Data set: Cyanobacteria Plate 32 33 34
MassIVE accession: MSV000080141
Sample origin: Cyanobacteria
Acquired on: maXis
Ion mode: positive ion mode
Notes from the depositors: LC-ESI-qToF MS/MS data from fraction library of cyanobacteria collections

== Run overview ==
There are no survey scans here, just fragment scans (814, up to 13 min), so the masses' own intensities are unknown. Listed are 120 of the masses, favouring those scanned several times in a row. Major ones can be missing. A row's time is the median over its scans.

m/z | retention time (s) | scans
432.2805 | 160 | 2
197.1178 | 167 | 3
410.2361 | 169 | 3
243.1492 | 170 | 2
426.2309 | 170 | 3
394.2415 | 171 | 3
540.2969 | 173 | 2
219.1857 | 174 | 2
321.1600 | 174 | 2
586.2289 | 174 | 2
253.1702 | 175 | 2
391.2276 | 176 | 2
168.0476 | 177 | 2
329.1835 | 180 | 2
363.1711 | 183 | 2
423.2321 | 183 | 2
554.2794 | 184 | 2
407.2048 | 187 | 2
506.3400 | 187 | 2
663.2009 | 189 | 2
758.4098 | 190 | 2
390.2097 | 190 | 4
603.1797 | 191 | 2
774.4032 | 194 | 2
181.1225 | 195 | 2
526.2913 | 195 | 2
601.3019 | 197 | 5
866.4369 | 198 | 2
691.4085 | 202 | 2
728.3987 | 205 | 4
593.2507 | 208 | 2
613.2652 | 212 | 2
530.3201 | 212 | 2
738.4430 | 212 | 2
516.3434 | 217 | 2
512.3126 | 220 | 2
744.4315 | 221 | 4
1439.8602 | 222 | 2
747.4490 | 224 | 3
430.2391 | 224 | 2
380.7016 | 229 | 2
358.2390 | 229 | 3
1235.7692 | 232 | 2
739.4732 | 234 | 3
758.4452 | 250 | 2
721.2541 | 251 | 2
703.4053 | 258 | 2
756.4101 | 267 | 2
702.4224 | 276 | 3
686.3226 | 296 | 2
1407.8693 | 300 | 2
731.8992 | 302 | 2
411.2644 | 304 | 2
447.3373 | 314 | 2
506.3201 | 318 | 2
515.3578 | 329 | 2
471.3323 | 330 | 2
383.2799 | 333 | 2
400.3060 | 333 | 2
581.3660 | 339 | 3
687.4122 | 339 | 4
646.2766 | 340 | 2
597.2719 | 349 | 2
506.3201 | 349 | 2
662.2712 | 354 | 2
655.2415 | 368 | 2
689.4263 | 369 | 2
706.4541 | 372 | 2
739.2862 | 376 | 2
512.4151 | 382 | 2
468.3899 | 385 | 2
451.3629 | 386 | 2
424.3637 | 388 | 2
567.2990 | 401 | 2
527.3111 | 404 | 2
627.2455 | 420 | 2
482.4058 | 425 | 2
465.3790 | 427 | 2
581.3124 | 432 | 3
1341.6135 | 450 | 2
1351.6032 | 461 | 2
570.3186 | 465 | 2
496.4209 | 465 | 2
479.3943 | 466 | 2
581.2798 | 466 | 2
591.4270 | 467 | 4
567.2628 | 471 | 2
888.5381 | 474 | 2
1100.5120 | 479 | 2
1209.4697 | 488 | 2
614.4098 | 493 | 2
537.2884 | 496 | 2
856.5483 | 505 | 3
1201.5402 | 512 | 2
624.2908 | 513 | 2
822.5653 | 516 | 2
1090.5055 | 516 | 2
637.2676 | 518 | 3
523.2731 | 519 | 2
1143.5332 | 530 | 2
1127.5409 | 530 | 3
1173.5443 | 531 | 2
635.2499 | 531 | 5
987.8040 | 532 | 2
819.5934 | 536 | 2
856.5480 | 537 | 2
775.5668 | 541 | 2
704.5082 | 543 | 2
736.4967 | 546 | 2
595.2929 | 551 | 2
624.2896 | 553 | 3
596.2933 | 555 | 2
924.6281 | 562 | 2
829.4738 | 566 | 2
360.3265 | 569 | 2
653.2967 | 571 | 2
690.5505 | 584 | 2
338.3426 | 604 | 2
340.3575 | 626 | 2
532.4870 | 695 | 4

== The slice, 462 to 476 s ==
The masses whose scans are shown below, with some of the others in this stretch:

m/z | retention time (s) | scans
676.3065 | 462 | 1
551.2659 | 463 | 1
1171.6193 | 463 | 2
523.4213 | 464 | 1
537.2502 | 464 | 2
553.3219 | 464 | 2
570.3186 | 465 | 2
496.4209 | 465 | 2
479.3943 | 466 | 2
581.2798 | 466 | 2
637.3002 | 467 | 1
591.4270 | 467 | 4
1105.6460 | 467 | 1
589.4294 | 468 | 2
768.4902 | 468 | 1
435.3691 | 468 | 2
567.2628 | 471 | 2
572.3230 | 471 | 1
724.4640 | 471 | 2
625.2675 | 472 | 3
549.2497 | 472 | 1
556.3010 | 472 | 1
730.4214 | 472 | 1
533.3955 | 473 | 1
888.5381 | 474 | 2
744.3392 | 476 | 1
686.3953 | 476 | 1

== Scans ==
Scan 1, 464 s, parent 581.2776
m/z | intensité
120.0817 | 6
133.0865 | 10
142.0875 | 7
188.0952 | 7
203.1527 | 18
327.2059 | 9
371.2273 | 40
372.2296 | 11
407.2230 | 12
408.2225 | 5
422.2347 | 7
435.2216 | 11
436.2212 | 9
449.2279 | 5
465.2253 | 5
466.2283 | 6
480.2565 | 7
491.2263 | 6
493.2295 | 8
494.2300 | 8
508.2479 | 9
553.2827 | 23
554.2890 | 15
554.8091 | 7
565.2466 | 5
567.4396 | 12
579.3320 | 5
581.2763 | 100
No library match. No formula scored well. Mass differences fit CO to 553.2827, C6H10O4 to 435.2216. Small ions: 133.0865 C6H13O3+, 120.0817 C8H10N+. Possible markers: 133.0865 (polyethylene glycol unit), 120.0817 (phenylalanine immonium).

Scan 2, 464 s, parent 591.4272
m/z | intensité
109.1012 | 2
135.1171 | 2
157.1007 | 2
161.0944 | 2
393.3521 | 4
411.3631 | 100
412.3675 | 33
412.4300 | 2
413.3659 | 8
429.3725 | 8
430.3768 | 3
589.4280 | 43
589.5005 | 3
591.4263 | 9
Likely formula C35H58O7 ([M+H]+, ion C35H59O7+).
Annotated peaks:
  m/z 411.3631 C29H47O+
  m/z 429.3725 C29H49O2+
  m/z 591.4263 precursor
Ranked candidates for C35H58O7 [M+H]+:
  CCC(CCC(C)C1CCC2C3C(=O)C=C4CC(OC5OC(CO)C(O)C(O)C5O)CCC4(C)C3CCC12C)C(C)C (0.47)
  other (0.53)

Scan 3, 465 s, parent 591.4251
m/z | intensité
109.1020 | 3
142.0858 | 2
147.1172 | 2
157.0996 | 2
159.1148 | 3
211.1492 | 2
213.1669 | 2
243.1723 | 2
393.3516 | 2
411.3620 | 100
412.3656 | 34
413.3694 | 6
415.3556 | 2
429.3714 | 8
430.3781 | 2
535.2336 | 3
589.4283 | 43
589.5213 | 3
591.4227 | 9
Likely formula C35H58O7 ([M+H]+, ion C35H59O7+).
Annotated peaks:
  m/z 411.3620 C29H47O+
  m/z 429.3714 C29H49O2+
  m/z 591.4227 precursor
Ranked candidates for C35H58O7 [M+H]+:
  CCC(CCC(C)C1CCC2C3C(=O)C=C4CC(OC5OC(CO)C(O)C(O)C5O)CCC4(C)C3CCC12C)C(C)C (0.47)
  other (0.53)

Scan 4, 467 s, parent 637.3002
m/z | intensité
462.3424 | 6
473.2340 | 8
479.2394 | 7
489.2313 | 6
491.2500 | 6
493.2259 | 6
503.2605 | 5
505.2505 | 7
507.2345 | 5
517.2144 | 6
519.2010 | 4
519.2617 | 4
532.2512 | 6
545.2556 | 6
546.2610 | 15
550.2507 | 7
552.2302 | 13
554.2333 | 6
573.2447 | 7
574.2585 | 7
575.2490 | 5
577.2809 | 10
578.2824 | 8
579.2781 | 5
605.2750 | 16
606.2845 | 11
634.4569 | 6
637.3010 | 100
Likely formula C37H40N4O6 ([M+H]+, ion C37H41N4O6+). This scan alone may not settle the call.
Annotated peaks:
  m/z 491.2500 C36H31N2+
  m/z 503.2605 C35H35O3+
  m/z 507.2345 C28H33N3O6+•
  m/z 519.2010 C31H27N4O4+
  m/z 532.2512 C35H34NO4+
  m/z 545.2556 C34H33N4O3+ (loss of C3H8O3)
  m/z 552.2302 C36H30N3O3+
  m/z 577.2809 C35H37N4O4+ (loss of C2H4O2)
  m/z 605.2750 C36H37N4O5+ (loss of CH4O)
  m/z 606.2845 C36H38N4O5+•
  m/z 637.3010 precursor
Ranked candidates for C37H40N4O6 [M+H]+:
  C=Cc1c(C)c2cc3nc(c(CC(=O)OC)c4nc(cc5[nH]c(cc1[nH]2)c(C)c5CC)C(C)=C4C(=O)OC)C(=CCC(=O)OC)C3C (0.14)
  C=Cc1c2[nH]c(c1C)C=C1NC(=C3c4[nH]c(c(C)c4C(=O)C3C(=O)OC)C=c3[nH]c(c(C=O)c3CC)=C2)C(CCC(=O)OCC)C1C (0.04)
  other (0.82)

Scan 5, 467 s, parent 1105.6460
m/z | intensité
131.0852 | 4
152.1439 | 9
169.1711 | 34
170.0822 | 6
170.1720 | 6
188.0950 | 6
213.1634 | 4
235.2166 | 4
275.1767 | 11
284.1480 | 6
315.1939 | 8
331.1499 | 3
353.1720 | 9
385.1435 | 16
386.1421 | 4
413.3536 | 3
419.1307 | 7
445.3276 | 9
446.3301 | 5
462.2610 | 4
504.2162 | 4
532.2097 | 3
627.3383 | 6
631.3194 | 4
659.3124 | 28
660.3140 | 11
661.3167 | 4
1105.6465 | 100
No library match. No formula scored well. Small ions: 152.1439 C10H18N+, 131.0852 C10H11+.

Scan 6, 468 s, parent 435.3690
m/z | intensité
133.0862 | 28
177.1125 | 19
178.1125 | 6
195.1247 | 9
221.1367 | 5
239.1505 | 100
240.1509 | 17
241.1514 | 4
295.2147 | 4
Best ion formula, uncertain: C24H51O6+. This ion alone may not settle the call.

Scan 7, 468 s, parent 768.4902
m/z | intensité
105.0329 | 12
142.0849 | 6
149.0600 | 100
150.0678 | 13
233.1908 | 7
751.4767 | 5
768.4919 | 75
Likely formula C41H66O12 ([M+NH4]+, ion C41H70NO12+).
Annotated peaks:
  m/z 105.0329 C7H5O+
  m/z 149.0600 C9H9O2+
  m/z 150.0678 C9H10O2+•
  m/z 233.1908 C16H25O+
  m/z 768.4919 precursor
Ranked candidates for C41H66O12 [M+NH4]+:
  CCCCCCCCc1ccc(OCCOCCOCCOCCOCCOCCOCCOCCOCCOCCOC(=O)c2ccccc2)cc1 (0.46)
  CC(C)(C)CC(C)(C)c1ccc(OCCOCCOCCOCCOCCOCCOCCOCCOCCOCCOC(=O)c2ccccc2)cc1 (in silico) (0.07)
  other (0.47)

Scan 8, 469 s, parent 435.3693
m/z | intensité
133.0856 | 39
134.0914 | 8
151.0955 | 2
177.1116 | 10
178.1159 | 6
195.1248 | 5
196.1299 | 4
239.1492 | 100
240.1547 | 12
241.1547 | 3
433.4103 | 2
[M+H]+ of C24H50O6; a weak lead is CCCCCCCCCCCCCCOCCOCCOCCOCCOCCO or something close to it.
Annotated peaks:
  m/z 239.1492 C10H23O6+

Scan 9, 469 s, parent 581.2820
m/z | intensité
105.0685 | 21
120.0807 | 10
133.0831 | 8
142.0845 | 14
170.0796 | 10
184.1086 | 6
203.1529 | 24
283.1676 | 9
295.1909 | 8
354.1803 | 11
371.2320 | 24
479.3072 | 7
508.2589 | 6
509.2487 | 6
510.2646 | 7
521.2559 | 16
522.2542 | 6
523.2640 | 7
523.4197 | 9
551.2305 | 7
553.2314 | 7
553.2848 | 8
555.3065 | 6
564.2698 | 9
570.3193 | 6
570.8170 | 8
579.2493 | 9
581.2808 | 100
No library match. No formula scored well. Mass differences fit CO to 553.2848. Small ions: 120.0807 C8H10N+. Possible markers: 120.0807 (phenylalanine immonium).

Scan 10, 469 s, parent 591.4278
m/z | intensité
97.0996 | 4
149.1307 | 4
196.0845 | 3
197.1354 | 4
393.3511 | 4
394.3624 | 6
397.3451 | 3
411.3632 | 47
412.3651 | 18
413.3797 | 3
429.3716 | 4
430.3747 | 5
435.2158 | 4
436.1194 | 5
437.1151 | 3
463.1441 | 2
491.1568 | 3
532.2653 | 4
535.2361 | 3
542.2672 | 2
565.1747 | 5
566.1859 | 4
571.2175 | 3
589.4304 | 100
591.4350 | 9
Best ion formula, uncertain: C35H59O7+. Some main peaks are unassigned, so the spectrum may be mixed.

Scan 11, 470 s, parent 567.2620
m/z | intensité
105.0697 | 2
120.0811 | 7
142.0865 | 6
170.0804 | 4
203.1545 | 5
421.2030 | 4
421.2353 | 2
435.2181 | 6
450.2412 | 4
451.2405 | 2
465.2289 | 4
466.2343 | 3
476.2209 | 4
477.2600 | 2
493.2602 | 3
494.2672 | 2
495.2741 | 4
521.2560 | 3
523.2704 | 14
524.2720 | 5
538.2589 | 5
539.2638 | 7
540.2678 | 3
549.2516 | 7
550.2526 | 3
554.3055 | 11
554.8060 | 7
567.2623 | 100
Best ion formula, uncertain: C33H35N4O5+. Likely class: Tetrapyrroles and derivatives.
Annotated peaks:
  m/z 105.0697 C8H9+
  m/z 120.0811 C8H10N+
  m/z 142.0865 C7H12NO2+
  m/z 170.0804 C8H12NO3+
  m/z 203.1545 C13H19N2+
  m/z 421.2030 C27H25N4O+
  m/z 435.2181 C28H27N4O+
  m/z 451.2405 C30H31N2O2+
  m/z 465.2289 C29H29N4O2+
  m/z 493.2602 C31H33N4O2+ (loss of C2H2O3)
  m/z 494.2672 C31H34N4O2+•
  m/z 495.2741 C31H35N4O2+ (loss of C2O3)
  m/z 521.2560 C32H33N4O3+ (loss of CH2O2)
  m/z 523.2704 C32H35N4O3+ (loss of CO2)
  m/z 538.2589 C32H34N4O4+•
  m/z 539.2638 C32H35N4O4+ (loss of CO)
  m/z 549.2516 C33H33N4O4+ (loss of H2O)
  m/z 567.2623 precursor
Ranked candidates for C33H34N4O5 [M+H]+:
  C=Cc1c2[nH]c(c1C)C=C1NC(=C3c4[nH]c(c(C)c4C(=O)C3C(=O)O)C=c3[nH]c(c(C)c3C)=C2)C(CCC(=O)O)C1C (0.20)
  C=Cc1c2[nH]c(c1C)C=C1NC(=C3c4[nH]c(c(C)c4C(=O)C3C(=O)O)C=c3cc(C)c([nH]3)=C2)C(CCC(=O)OC)C1C (0.09)
  other (0.71)

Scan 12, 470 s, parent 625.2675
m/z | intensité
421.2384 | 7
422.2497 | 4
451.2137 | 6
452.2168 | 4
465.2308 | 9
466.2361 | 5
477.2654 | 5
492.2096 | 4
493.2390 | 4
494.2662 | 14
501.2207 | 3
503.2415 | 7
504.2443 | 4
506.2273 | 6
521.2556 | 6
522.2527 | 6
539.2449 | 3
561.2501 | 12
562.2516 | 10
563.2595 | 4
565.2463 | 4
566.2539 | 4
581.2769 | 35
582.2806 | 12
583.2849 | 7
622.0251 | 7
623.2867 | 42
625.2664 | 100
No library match. No formula scored well. Mass differences fit CO2 to 581.2769, CH2O2 + H2O to 561.2501.

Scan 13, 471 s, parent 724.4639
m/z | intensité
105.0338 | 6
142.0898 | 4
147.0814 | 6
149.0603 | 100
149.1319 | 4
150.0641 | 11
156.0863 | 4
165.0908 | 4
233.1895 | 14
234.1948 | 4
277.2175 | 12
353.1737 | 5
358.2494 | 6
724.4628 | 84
Likely formula C39H62O11 ([M+NH4]+, ion C39H66NO11+).
Annotated peaks:
  m/z 105.0338 C7H5O+
  m/z 147.0814 C10H11O+
  m/z 149.0603 C9H9O2+
  m/z 165.0908 C10H13O2+
  m/z 233.1895 C16H25O+
  m/z 277.2175 C18H29O2+
  m/z 353.1737 C22H25O4+
  m/z 724.4628 precursor
Ranked candidates for C39H62O11 [M+NH4]+:
  CCCCCCCCc1ccc(OCCOCCOCCOCCOCCOCCOCCOCCOCCOC(=O)c2ccccc2)cc1 (0.43)
  CC(C)(C)CC(C)(C)c1ccc(OCCOCCOCCOCCOCCOCCOCCOCCOCCOC(=O)c2ccccc2)cc1 (in silico) (0.08)
  other (0.49)

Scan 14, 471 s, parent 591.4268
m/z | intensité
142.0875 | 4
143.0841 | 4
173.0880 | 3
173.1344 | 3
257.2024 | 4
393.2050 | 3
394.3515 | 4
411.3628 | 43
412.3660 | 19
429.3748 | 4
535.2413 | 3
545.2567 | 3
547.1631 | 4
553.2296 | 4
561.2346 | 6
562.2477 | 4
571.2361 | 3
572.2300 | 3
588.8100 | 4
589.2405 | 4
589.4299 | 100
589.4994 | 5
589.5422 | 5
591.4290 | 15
Ion formula C35H59O7+; adduct and structure open. This scan alone may not settle the call.

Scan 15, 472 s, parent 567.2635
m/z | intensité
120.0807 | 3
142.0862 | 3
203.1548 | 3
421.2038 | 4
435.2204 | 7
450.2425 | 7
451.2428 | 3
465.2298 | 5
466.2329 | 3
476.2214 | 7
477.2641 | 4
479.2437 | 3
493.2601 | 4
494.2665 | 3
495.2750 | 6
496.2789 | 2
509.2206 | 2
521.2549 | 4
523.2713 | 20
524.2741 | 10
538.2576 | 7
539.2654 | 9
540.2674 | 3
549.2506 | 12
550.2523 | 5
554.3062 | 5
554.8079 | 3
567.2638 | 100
Likely formula C33H34N4O5 ([M+H]+, ion C33H35N4O5+).
Annotated peaks:
  m/z 120.0807 C8H10N+
  m/z 142.0862 C7H12NO2+
  m/z 203.1548 C13H19N2+
  m/z 421.2038 C27H25N4O+
  m/z 435.2204 C28H27N4O+
  m/z 450.2425 C31H32NO2+
  m/z 465.2298 C29H29N4O2+
  m/z 476.2214 C32H30NO3+ (loss of CH5N3O2)
  m/z 477.2641 C31H33N4O+ (loss of C2H2O4)
  m/z 479.2437 C30H31N4O2+ (loss of C3H4O3)
  m/z 493.2601 C31H33N4O2+ (loss of C2H2O3)
  m/z 494.2665 C31H34N4O2+•
  m/z 495.2750 C31H35N4O2+ (loss of C2O3)
  m/z 509.2206 C30H29N4O4+ (loss of C3H6O)
  m/z 521.2549 C32H33N4O3+ (loss of CH2O2)
  m/z 523.2713 C32H35N4O3+ (loss of CO2)
  m/z 538.2576 C32H34N4O4+•
  m/z 539.2654 C32H35N4O4+ (loss of CO)
  m/z 549.2506 C33H33N4O4+ (loss of H2O)
  m/z 567.2638 precursor

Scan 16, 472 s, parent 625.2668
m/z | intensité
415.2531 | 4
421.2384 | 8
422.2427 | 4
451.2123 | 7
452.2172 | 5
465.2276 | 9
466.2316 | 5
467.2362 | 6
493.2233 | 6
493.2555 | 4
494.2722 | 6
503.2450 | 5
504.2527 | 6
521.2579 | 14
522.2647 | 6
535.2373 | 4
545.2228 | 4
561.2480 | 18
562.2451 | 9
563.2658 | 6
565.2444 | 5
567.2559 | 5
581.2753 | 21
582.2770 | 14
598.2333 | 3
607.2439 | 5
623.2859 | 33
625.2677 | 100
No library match. No formula scored well. Mass differences fit CO2 to 581.2753, C2H4O2 to 565.2444, CH2O2 + H2O to 561.2480, C5H8O4 to 493.2233.

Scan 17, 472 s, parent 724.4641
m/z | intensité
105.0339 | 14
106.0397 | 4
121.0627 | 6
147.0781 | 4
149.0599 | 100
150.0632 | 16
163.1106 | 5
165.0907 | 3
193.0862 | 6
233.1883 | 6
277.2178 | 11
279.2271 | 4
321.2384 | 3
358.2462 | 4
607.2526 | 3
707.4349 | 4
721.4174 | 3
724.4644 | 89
Likely formula C39H62O11 ([M+NH4]+, ion C39H66NO11+). Likely class: Benzene and substituted derivatives.
Annotated peaks:
  m/z 105.0339 C7H5O+
  m/z 149.0599 C9H9O2+
  m/z 163.1106 C11H15O+
  m/z 193.0862 C11H13O3+
  m/z 233.1883 C16H25O+
  m/z 277.2178 C18H29O2+
  m/z 707.4349 C39H63O11+ (loss of NH3)
  m/z 724.4644 precursor
Ranked candidates for C39H62O11 [M+NH4]+:
  CCCCCCCCc1ccc(OCCOCCOCCOCCOCCOCCOCCOCCOCCOC(=O)c2ccccc2)cc1 (0.43)
  CC(C)(C)CC(C)(C)c1ccc(OCCOCCOCCOCCOCCOCCOCCOCCOCCOC(=O)c2ccccc2)cc1 (in silico) (0.08)
  other (0.49)

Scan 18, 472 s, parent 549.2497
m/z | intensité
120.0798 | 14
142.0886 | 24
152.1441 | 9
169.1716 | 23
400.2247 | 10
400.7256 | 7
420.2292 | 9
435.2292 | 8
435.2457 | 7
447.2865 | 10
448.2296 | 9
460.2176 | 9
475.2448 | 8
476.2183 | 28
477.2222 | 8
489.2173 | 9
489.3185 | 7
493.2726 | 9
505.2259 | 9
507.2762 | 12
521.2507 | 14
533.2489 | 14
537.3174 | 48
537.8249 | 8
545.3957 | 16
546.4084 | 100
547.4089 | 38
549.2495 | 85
Ion formula C33H33N4O4+; adduct and structure open. This ion alone may not settle the call. Some main peaks are unassigned, so the spectrum may be mixed.

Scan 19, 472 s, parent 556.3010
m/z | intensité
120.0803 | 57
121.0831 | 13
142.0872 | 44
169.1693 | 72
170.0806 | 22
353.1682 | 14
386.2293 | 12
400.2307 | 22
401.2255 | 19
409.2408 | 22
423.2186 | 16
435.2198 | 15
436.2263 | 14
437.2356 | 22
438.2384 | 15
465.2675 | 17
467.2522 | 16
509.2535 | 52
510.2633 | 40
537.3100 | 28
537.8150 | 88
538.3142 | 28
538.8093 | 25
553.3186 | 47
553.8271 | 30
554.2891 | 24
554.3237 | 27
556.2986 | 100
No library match. No formula scored well. Small ions: 169.1693 C10H21N2+, 142.0872 C7H12NO2+, 120.0803 C8H10N+. Possible markers: 120.0803 (phenylalanine immonium).

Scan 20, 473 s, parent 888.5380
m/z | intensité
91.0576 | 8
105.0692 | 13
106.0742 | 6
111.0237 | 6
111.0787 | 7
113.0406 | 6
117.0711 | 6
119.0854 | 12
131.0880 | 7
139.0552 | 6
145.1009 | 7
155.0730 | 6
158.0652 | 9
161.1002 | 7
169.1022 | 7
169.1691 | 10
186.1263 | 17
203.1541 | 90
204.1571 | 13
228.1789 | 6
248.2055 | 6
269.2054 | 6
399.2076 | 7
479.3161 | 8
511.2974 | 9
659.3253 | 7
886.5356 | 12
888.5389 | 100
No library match. No formula scored well. Small ions: 169.1691 C10H21N2+, 169.1022 C13H13+, 145.1009 C11H13+, 139.0552 C11H7+, 119.0854 C9H11+, 105.0692 C8H9+.

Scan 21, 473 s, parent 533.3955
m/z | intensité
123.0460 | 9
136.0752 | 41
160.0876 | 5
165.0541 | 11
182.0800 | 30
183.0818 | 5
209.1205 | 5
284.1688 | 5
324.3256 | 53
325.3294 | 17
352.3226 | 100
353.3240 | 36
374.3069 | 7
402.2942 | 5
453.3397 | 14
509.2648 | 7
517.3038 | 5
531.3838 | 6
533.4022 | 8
Likely formula C31H52N2O5 ([M+H]+, ion C31H53N2O5+). Likely class: Carboxylic acids and derivatives.
Annotated peaks:
  m/z 136.0752 C8H10NO+
  m/z 165.0541 C9H9O3+
  m/z 182.0800 C9H12NO3+
  m/z 324.3256 C21H42NO+
  m/z 352.3226 C22H42NO2+
  m/z 374.3069 C24H40NO2+
Ranked candidates for C31H52N2O5 [M+H]+:
  CCCCCCCCCCCCCCCC(=O)NC(C(=O)NC(Cc1ccc(O)cc1)C(=O)O)C(C)CC (in silico) (0.16)
  other (0.84)

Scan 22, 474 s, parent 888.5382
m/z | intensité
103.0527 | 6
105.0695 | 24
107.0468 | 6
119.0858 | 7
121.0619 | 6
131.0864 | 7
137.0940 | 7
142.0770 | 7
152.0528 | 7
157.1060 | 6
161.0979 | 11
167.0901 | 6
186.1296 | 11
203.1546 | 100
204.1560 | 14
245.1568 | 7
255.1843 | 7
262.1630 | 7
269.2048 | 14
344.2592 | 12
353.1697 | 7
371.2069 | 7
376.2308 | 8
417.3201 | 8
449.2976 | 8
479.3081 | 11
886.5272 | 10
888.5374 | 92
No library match. No formula scored well. Small ions: 131.0864 C10H11+, 119.0858 C9H11+, 105.0695 C8H9+.

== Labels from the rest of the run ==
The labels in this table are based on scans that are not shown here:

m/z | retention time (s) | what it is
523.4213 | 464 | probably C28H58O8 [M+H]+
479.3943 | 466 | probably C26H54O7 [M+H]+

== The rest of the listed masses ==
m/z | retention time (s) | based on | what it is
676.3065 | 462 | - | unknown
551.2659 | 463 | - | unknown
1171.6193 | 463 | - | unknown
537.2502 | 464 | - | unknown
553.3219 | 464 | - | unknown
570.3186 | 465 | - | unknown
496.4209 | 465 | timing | probably [M+NH4]+ of the molecule that gives 479.3943 (C26H54O7)
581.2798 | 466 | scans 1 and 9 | unknown
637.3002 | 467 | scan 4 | probably C37H40N4O6 [M+H]+
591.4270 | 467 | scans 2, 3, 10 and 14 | probably C35H58O7 [M+H]+
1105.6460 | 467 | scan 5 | unknown
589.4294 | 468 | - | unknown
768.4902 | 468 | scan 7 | probably C41H66O12 [M+NH4]+
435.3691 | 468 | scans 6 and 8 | tentatively CCCCCCCCCCCCCCOCCOCCOCCOCCOCCO or an isomer, C24H50O6 [M+H]+, usually a lab contaminant
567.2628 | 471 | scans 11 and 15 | probably C33H34N4O5 [M+H]+
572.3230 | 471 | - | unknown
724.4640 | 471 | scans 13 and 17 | probably C39H62O11 [M+NH4]+
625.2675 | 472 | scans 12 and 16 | unknown
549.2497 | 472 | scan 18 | probably C33H33N4O4+ (the spectrum may be mixed)
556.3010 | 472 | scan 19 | unknown
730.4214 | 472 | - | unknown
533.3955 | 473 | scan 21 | probably C31H52N2O5 [M+H]+
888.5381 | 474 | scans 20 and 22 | unknown
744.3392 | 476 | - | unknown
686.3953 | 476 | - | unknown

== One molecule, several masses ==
- At 466 s, 2 masses probably come from one molecule, C26H54O7: 479.3943 [M+H]+ and 496.4209 [M+NH4]+.